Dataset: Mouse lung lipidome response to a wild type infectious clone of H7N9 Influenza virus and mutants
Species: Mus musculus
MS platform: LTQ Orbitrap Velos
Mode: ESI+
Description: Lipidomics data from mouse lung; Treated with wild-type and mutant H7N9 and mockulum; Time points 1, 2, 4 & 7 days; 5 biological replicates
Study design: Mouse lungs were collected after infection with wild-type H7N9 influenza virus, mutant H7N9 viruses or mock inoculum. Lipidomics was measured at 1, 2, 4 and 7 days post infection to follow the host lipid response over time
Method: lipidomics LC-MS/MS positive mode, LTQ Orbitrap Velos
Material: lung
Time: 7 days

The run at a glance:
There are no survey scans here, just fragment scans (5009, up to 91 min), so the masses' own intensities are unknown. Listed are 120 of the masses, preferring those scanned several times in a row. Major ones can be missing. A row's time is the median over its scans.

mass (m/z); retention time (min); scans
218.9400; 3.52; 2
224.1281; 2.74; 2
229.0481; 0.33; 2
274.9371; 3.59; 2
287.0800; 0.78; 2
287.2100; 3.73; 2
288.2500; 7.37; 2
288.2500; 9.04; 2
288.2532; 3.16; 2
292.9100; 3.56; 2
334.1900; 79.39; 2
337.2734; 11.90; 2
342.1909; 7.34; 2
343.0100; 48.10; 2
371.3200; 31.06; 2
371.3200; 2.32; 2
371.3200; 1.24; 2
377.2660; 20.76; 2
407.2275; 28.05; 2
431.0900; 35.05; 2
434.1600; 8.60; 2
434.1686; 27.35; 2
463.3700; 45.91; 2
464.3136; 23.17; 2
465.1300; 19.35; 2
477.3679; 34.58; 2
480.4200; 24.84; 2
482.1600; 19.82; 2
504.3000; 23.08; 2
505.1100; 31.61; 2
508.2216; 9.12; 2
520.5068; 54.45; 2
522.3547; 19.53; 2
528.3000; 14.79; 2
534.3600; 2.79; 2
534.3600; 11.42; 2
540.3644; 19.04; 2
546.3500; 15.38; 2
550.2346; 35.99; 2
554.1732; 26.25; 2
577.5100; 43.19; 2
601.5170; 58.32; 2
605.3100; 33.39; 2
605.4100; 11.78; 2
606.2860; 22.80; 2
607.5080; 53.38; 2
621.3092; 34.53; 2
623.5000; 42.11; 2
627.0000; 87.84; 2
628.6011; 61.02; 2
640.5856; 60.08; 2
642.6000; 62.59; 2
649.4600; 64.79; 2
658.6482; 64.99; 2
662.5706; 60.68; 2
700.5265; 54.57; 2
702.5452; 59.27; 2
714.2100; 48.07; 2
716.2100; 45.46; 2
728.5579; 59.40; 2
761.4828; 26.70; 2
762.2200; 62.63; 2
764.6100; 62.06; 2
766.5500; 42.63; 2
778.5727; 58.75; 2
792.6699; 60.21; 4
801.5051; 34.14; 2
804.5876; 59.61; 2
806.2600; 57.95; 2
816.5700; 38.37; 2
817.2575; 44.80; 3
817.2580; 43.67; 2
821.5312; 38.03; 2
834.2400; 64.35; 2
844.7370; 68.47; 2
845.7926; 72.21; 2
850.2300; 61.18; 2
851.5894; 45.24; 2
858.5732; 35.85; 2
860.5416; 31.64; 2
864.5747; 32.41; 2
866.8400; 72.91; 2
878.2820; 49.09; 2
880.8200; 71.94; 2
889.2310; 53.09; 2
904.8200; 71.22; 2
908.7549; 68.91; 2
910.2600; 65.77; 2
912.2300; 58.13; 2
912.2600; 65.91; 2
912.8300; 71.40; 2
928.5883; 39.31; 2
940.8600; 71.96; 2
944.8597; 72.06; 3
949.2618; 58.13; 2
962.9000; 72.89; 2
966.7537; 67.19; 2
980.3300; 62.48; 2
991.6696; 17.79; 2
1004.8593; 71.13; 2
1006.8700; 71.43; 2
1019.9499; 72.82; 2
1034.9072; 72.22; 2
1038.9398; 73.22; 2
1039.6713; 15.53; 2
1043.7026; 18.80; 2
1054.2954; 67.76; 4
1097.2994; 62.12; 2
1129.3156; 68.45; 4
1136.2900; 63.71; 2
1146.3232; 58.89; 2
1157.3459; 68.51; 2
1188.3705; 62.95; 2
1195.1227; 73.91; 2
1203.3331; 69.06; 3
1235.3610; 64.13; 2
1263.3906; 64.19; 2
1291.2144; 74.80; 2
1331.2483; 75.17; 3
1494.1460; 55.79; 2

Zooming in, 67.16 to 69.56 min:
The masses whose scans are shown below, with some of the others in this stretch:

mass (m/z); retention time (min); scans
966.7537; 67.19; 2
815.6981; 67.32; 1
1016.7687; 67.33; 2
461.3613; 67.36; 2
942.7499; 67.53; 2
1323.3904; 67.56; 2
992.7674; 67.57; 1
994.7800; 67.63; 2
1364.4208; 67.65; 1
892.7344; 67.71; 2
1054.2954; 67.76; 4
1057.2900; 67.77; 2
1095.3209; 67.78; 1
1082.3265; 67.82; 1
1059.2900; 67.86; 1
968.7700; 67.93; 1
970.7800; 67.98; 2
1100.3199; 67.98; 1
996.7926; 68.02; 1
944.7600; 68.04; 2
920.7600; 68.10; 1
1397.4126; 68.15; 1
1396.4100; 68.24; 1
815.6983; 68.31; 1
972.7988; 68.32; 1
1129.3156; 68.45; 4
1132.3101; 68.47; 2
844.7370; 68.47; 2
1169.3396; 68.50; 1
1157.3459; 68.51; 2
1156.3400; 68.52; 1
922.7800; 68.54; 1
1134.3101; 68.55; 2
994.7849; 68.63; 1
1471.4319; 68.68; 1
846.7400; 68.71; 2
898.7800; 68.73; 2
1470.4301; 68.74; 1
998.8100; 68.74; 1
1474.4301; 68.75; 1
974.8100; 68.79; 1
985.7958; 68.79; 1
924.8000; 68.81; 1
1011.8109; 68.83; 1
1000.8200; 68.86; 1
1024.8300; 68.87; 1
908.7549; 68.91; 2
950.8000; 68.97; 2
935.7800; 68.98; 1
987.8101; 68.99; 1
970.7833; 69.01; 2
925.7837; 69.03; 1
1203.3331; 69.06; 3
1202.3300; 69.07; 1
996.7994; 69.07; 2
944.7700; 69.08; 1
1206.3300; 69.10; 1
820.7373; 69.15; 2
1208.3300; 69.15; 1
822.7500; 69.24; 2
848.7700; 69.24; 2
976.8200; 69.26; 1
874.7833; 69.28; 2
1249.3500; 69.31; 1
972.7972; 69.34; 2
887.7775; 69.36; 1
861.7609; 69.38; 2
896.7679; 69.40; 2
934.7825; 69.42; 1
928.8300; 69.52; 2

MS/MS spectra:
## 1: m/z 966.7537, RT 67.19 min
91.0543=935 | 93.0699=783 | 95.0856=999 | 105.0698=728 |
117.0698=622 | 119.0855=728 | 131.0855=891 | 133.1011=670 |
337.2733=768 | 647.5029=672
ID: Ion C63H100NO6+, likely [M+NH4]+ of C63H96O6; structure open. Likely class: Glycerolipids.
Fragment ions: m/z 647.5029 C43H67O4+; m/z 337.2733 C21H37O3+; m/z 133.1011 C10H13+; m/z 131.0855 C10H11+; m/z 119.0855 C9H11+; m/z 117.0698 C9H9+; m/z 105.0698 C8H9+; m/z 95.0856 C7H11+; m/z 93.0699 C7H9+; m/z 91.0543 C7H7+

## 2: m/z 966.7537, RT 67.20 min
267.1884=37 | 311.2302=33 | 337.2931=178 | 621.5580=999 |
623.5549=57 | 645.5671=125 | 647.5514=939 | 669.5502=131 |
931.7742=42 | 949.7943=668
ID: Best ion formula, uncertain: C63H100NO6+. Likely class: Glycerolipids.
Fragment ions: m/z 669.5502 C46H71NO2+•; m/z 647.5514 C40H73NO5+•; m/z 645.5671 C41H75NO4+•; m/z 623.5549 C46H71+; m/z 621.5580 C43H73O2+

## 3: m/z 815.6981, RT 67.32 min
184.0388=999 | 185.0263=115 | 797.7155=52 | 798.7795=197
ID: Best ion formula, uncertain: C47H96N2O6P+. This scan alone may not settle the call.

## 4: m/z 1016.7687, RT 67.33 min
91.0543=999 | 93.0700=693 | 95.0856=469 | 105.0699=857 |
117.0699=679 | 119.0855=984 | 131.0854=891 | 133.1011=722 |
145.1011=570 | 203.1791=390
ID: Ion C67H102NO6+, likely [M+NH4]+ of C67H98O6; structure open. Likely class: Glycerolipids.
Fragment ions: m/z 203.1791 C15H23+; m/z 145.1011 C11H13+; m/z 133.1011 C10H13+; m/z 131.0854 C10H11+; m/z 119.0855 C9H11+; m/z 117.0699 C9H9+; m/z 105.0699 C8H9+; m/z 95.0856 C7H11+; m/z 93.0700 C7H9+; m/z 91.0543 C7H7+

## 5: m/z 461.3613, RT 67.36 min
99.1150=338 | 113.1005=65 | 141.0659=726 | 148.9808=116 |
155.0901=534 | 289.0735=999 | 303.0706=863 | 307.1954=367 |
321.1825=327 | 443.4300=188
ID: Composition C29H49O4+; not identified further. This scan alone may not settle the call. Much of the strong signal is not assigned to this ion.

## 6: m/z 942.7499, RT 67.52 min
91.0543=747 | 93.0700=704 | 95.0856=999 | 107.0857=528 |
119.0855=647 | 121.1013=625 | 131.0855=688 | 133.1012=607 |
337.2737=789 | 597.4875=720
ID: Level 3: TG 58:11 | C61H96O6 | [M+NH4]+.
Fragment ions: m/z 597.4875 C39H65O4+; m/z 337.2737 C21H37O3+; m/z 133.1012 C10H13+; m/z 131.0855 C10H11+; m/z 121.1013 C9H13+; m/z 119.0855 C9H11+; m/z 107.0857 C8H11+; m/z 95.0856 C7H11+; m/z 93.0700 C7H9+; m/z 91.0543 C7H7+

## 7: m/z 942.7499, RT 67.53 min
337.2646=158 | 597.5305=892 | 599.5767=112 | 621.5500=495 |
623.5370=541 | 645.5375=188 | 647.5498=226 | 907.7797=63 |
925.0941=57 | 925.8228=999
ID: Composition C61H100NO6+; not identified further. Likely class: Glycerolipids. This scan alone may not settle the call.
Fragment ions: m/z 647.5498 C40H73NO5+•; m/z 623.5370 C42H71O3+; m/z 621.5500 C42H71NO2+•; m/z 599.5767 C41H75O2+

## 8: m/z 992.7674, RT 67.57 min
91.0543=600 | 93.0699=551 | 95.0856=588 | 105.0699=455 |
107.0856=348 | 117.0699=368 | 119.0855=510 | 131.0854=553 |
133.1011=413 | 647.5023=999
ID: [M+NH4]+ of TG 62:14, C65H98O6 (rule-based lipid annotation).
Fragment ions: m/z 647.5023 C43H67O4+; m/z 133.1011 C10H13+; m/z 131.0854 C10H11+; m/z 119.0855 C9H11+; m/z 117.0699 C9H9+; m/z 107.0856 C8H11+; m/z 105.0699 C8H9+; m/z 95.0856 C7H11+; m/z 93.0699 C7H9+; m/z 91.0543 C7H7+

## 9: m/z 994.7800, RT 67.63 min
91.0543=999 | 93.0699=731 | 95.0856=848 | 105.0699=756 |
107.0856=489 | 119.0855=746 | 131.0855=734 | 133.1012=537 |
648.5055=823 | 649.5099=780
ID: Tentative: TG 62:13 (C65H100O6, [M+NH4]+). Compound class: triacylglycerol.
Fragment ions: m/z 133.1012 C10H13+; m/z 131.0855 C10H11+; m/z 119.0855 C9H11+; m/z 107.0856 C8H11+; m/z 105.0699 C8H9+; m/z 95.0856 C7H11+; m/z 93.0699 C7H9+; m/z 91.0543 C7H7+

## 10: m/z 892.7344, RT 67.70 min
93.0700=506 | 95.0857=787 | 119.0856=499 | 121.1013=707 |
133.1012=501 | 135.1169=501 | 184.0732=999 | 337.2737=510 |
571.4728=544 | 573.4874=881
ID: [M+NH4]+ of TG 54:8, C57H94O6 (rule-based lipid annotation). Only the total of carbons and double bonds is known.
Fragment ions: m/z 573.4874 C37H65O4+; m/z 571.4728 C37H63O4+; m/z 337.2737 C21H37O3+; m/z 135.1169 C10H15+; m/z 133.1012 C10H13+; m/z 121.1013 C9H13+; m/z 119.0856 C9H11+; m/z 95.0857 C7H11+; m/z 93.0700 C7H9+

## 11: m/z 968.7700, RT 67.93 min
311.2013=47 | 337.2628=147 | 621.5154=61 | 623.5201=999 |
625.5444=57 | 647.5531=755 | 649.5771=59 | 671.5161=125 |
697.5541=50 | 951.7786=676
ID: Ion C63H102NO6+, likely [M+NH4]+ of C63H98O6; structure open. This scan alone may not settle the call.
Fragment ions: m/z 697.5541 C48H73O3+; m/z 649.5771 C41H77O5+; m/z 647.5531 C48H71+; m/z 623.5201 C45H67O+; m/z 311.2013 C21H27O2+

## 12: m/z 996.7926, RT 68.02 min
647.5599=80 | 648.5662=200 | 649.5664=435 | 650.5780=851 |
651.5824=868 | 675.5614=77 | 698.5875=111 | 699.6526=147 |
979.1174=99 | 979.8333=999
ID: Best ion formula, uncertain: C65H104NO6+. What was isolated is the M+2 isotope of that ion.

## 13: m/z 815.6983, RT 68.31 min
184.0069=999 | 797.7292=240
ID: Best ion formula, uncertain: C47H96N2O6P+.

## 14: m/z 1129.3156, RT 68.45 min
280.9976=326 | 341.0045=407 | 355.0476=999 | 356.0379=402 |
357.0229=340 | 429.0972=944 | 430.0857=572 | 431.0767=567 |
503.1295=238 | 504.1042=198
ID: Likely siloxane background ion. This scan alone may not settle the call.

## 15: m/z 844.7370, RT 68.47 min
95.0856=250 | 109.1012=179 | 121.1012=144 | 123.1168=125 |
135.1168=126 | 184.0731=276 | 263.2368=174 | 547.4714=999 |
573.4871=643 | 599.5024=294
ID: Level 3: TG 50:4 | C53H94O6 | [M+NH4]+. Only the total of carbons and double bonds is known.
Fragment ions: m/z 599.5024 C39H67O4+; m/z 573.4871 C37H65O4+; m/z 547.4714 C35H63O4+; m/z 263.2368 C18H31O+; m/z 135.1168 C10H15+; m/z 123.1168 C9H15+; m/z 121.1012 C9H13+; m/z 109.1012 C8H13+; m/z 95.0856 C7H11+

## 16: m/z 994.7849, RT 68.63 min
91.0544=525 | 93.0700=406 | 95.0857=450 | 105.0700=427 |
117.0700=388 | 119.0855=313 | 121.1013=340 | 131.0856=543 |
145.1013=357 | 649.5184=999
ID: Lipid: TG 62:13 (C65H100O6, [M+NH4]+).
Fragment ions: m/z 649.5184 C43H69O4+; m/z 145.1013 C11H13+; m/z 131.0856 C10H11+; m/z 121.1013 C9H13+; m/z 119.0855 C9H11+; m/z 117.0700 C9H9+; m/z 105.0700 C8H9+; m/z 95.0857 C7H11+; m/z 93.0700 C7H9+; m/z 91.0544 C7H7+

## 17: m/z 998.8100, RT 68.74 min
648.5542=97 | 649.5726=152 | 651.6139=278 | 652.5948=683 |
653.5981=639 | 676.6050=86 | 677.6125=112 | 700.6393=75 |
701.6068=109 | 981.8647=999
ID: Best ion formula, uncertain: C65H106NO6+. What was isolated is the M+2 isotope of that ion.

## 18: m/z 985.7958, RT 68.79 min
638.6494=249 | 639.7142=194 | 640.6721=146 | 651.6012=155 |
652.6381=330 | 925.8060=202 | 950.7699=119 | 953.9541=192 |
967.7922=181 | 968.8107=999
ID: Best ion formula, uncertain: C63H105N2O6+. Another ion of the same compound would help confirm this.

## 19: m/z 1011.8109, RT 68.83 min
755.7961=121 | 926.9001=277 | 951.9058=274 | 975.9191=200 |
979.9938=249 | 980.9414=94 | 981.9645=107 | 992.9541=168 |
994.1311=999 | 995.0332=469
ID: Best ion formula, uncertain: C65H107N2O6+. Another ion of the same compound would help confirm this. Much of the strong signal is not assigned to this ion.

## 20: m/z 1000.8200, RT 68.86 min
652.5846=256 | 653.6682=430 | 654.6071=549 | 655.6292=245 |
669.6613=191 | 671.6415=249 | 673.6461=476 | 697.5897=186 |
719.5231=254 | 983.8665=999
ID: Best ion formula, uncertain: C65H108NO6+. What was isolated is the M+2 isotope of that ion.

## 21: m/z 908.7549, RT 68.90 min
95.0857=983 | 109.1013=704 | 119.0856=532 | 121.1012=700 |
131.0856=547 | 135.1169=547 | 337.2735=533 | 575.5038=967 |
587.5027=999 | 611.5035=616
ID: Small ions: 135.1169 C10H15+, 131.0856 C10H11+, 121.1012 C9H13+, 119.0856 C9H11+, 109.1013 C8H13+, 95.0857 C7H11+.

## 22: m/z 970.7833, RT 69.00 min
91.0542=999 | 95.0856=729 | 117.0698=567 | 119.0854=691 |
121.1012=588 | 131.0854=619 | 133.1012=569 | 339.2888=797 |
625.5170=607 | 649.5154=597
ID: triacylglycerol; TG 60:11; C63H100O6; [M+NH4]+. Sum composition; the individual chains are not resolved.
Fragment ions: m/z 625.5170 C41H69O4+; m/z 339.2888 C21H39O3+; m/z 133.1012 C10H13+; m/z 131.0854 C10H11+; m/z 121.1012 C9H13+; m/z 119.0854 C9H11+; m/z 117.0698 C9H9+; m/z 95.0856 C7H11+; m/z 91.0542 C7H7+

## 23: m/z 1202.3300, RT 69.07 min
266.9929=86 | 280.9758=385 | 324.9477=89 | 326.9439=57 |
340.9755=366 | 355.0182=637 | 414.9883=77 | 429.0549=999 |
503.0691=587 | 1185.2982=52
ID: Likely siloxane background ion. This scan alone may not settle the call.

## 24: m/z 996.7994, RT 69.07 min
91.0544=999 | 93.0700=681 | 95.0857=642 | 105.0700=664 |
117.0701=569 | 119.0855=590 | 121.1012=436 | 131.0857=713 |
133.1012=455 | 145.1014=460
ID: Best ion formula, uncertain: C65H106NO6+.
Fragment ions: m/z 145.1014 C11H13+; m/z 133.1012 C10H13+; m/z 131.0857 C10H11+; m/z 121.1012 C9H13+; m/z 119.0855 C9H11+; m/z 117.0701 C9H9+; m/z 105.0700 C8H9+; m/z 95.0857 C7H11+; m/z 93.0700 C7H9+; m/z 91.0544 C7H7+

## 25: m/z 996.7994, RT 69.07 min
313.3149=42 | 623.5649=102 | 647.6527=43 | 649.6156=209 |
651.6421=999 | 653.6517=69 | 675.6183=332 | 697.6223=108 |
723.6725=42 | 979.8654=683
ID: Best ion formula, uncertain: C65H106NO6+. Likely class: Glycerolipids.
Fragment ions: m/z 675.6183 C43H81NO4+•; m/z 651.6421 C46H83O+; m/z 623.5649 C42H73NO2+•

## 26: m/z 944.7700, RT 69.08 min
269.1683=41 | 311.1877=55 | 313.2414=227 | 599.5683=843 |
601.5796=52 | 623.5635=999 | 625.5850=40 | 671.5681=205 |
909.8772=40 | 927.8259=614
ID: Best ion formula, uncertain: C61H102NO6+.

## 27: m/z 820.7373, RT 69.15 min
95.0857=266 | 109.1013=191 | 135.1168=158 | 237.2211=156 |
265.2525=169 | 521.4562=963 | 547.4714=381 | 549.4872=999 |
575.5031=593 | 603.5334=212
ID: Lipid: TG 48:2 (C51H94O6, [M+NH4]+).
Fragment ions: m/z 603.5334 C39H71O4+; m/z 575.5031 C37H67O4+; m/z 549.4872 C35H65O4+; m/z 547.4714 C35H63O4+; m/z 521.4562 C33H61O4+; m/z 265.2525 C18H33O+; m/z 237.2211 C16H29O+; m/z 135.1168 C10H15+; m/z 109.1013 C8H13+; m/z 95.0857 C7H11+

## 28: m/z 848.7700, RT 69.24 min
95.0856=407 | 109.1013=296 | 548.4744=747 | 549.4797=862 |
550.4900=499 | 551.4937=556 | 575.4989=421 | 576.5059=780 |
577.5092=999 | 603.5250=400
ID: Composition C53H102NO6+; not identified further.

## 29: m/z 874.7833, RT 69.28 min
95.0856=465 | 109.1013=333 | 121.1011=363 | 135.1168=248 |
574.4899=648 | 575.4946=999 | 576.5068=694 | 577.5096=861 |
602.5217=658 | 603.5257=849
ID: Best ion formula, uncertain: C55H104NO6+. This scan alone may not settle the call.

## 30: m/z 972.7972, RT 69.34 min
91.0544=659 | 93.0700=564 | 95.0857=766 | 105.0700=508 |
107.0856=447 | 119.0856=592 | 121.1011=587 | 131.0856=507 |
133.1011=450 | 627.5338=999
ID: Level 3: TG 60:10 | C63H102O6 | [M+NH4]+. Only the total of carbons and double bonds is known.
Fragment ions: m/z 627.5338 C41H71O4+; m/z 133.1011 C10H13+; m/z 131.0856 C10H11+; m/z 121.1011 C9H13+; m/z 119.0856 C9H11+; m/z 107.0856 C8H11+; m/z 105.0700 C8H9+; m/z 95.0857 C7H11+; m/z 93.0700 C7H9+; m/z 91.0544 C7H7+

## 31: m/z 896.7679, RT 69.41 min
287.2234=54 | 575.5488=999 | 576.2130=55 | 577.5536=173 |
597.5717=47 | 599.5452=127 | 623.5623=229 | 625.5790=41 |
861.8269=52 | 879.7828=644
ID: Best ion formula, uncertain: C57H102NO6+.

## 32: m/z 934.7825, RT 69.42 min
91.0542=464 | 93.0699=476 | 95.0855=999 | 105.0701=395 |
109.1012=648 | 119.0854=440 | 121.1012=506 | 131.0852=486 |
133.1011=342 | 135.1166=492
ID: Best ion formula, uncertain: C60H104NO6+.
Fragment ions: m/z 135.1166 C10H15+; m/z 133.1011 C10H13+; m/z 131.0852 C10H11+; m/z 121.1012 C9H13+; m/z 119.0854 C9H11+; m/z 109.1012 C8H13+; m/z 105.0701 C8H9+; m/z 95.0855 C7H11+; m/z 93.0699 C7H9+; m/z 91.0542 C7H7+

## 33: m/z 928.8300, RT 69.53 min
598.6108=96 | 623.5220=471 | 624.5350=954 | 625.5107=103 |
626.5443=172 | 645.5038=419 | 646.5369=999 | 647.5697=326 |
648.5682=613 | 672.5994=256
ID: Composition C59H110NO6+; not identified further.

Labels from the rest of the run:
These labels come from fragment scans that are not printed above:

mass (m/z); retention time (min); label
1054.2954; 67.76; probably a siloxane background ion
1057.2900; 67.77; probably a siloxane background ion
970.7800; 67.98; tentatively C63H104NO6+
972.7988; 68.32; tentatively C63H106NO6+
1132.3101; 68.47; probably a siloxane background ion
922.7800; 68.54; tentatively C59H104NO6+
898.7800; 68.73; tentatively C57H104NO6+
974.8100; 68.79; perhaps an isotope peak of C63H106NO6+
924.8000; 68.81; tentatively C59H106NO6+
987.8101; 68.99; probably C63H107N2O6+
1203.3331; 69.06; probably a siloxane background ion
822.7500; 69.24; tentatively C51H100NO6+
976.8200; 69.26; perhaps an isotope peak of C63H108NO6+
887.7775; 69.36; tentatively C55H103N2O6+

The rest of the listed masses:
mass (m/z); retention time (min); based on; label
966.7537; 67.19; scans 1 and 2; probably C63H96O6 [M+NH4]+
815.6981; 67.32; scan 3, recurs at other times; tentatively C47H96N2O6P+ (perhaps background, or a peak's tail)
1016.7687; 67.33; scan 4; probably C67H98O6 [M+NH4]+
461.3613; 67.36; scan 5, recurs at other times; probably C29H49O4+ (the spectrum may be mixed) (perhaps background, or a peak's tail)
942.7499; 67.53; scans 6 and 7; TG 58:11, C61H96O6 [M+NH4]+
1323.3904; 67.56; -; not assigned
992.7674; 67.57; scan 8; TG 62:14, C65H98O6 [M+NH4]+
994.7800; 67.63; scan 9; tentatively TG 62:13 or an isomer, C65H100O6 [M+NH4]+
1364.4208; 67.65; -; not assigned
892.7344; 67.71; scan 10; TG 54:8, C57H94O6 [M+NH4]+
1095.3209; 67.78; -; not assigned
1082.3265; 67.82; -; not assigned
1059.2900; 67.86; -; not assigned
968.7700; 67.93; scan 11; probably C63H98O6 [M+NH4]+
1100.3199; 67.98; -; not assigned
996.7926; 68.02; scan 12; perhaps an isotope peak of C65H104NO6+
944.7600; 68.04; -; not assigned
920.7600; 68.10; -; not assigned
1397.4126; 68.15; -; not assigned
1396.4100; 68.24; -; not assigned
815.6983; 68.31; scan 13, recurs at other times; tentatively C47H96N2O6P+ (perhaps background, or a peak's tail)
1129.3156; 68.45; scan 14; probably a siloxane background ion
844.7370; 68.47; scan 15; TG 50:4, C53H94O6 [M+NH4]+
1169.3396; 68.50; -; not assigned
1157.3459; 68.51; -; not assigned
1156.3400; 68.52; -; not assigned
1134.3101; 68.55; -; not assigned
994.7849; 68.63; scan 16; TG 62:13, C65H100O6 [M+NH4]+
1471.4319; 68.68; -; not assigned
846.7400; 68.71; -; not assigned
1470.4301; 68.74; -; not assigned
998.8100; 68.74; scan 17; perhaps an isotope peak of C65H106NO6+
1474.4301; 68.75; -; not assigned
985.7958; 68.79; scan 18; tentatively C63H105N2O6+
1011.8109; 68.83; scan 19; tentatively C65H107N2O6+ (the spectrum may be mixed)
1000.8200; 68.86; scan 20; perhaps an isotope peak of C65H108NO6+
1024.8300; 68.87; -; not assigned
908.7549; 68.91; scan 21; not assigned
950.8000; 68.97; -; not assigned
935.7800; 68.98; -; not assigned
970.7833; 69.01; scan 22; TG 60:11, C63H100O6 [M+NH4]+
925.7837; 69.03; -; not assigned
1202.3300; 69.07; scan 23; probably a siloxane background ion
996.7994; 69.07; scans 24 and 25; tentatively C65H106NO6+
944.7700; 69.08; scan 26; tentatively C61H102NO6+
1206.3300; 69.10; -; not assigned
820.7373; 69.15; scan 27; TG 48:2, C51H94O6 [M+NH4]+
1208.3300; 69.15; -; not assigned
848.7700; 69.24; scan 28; probably C53H102NO6+
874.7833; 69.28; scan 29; tentatively C55H104NO6+
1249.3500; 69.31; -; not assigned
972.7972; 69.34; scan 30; TG 60:10, C63H102O6 [M+NH4]+
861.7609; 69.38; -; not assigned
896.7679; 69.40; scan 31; tentatively C57H102NO6+
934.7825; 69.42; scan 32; tentatively C60H104NO6+
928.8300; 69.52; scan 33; probably C59H110NO6+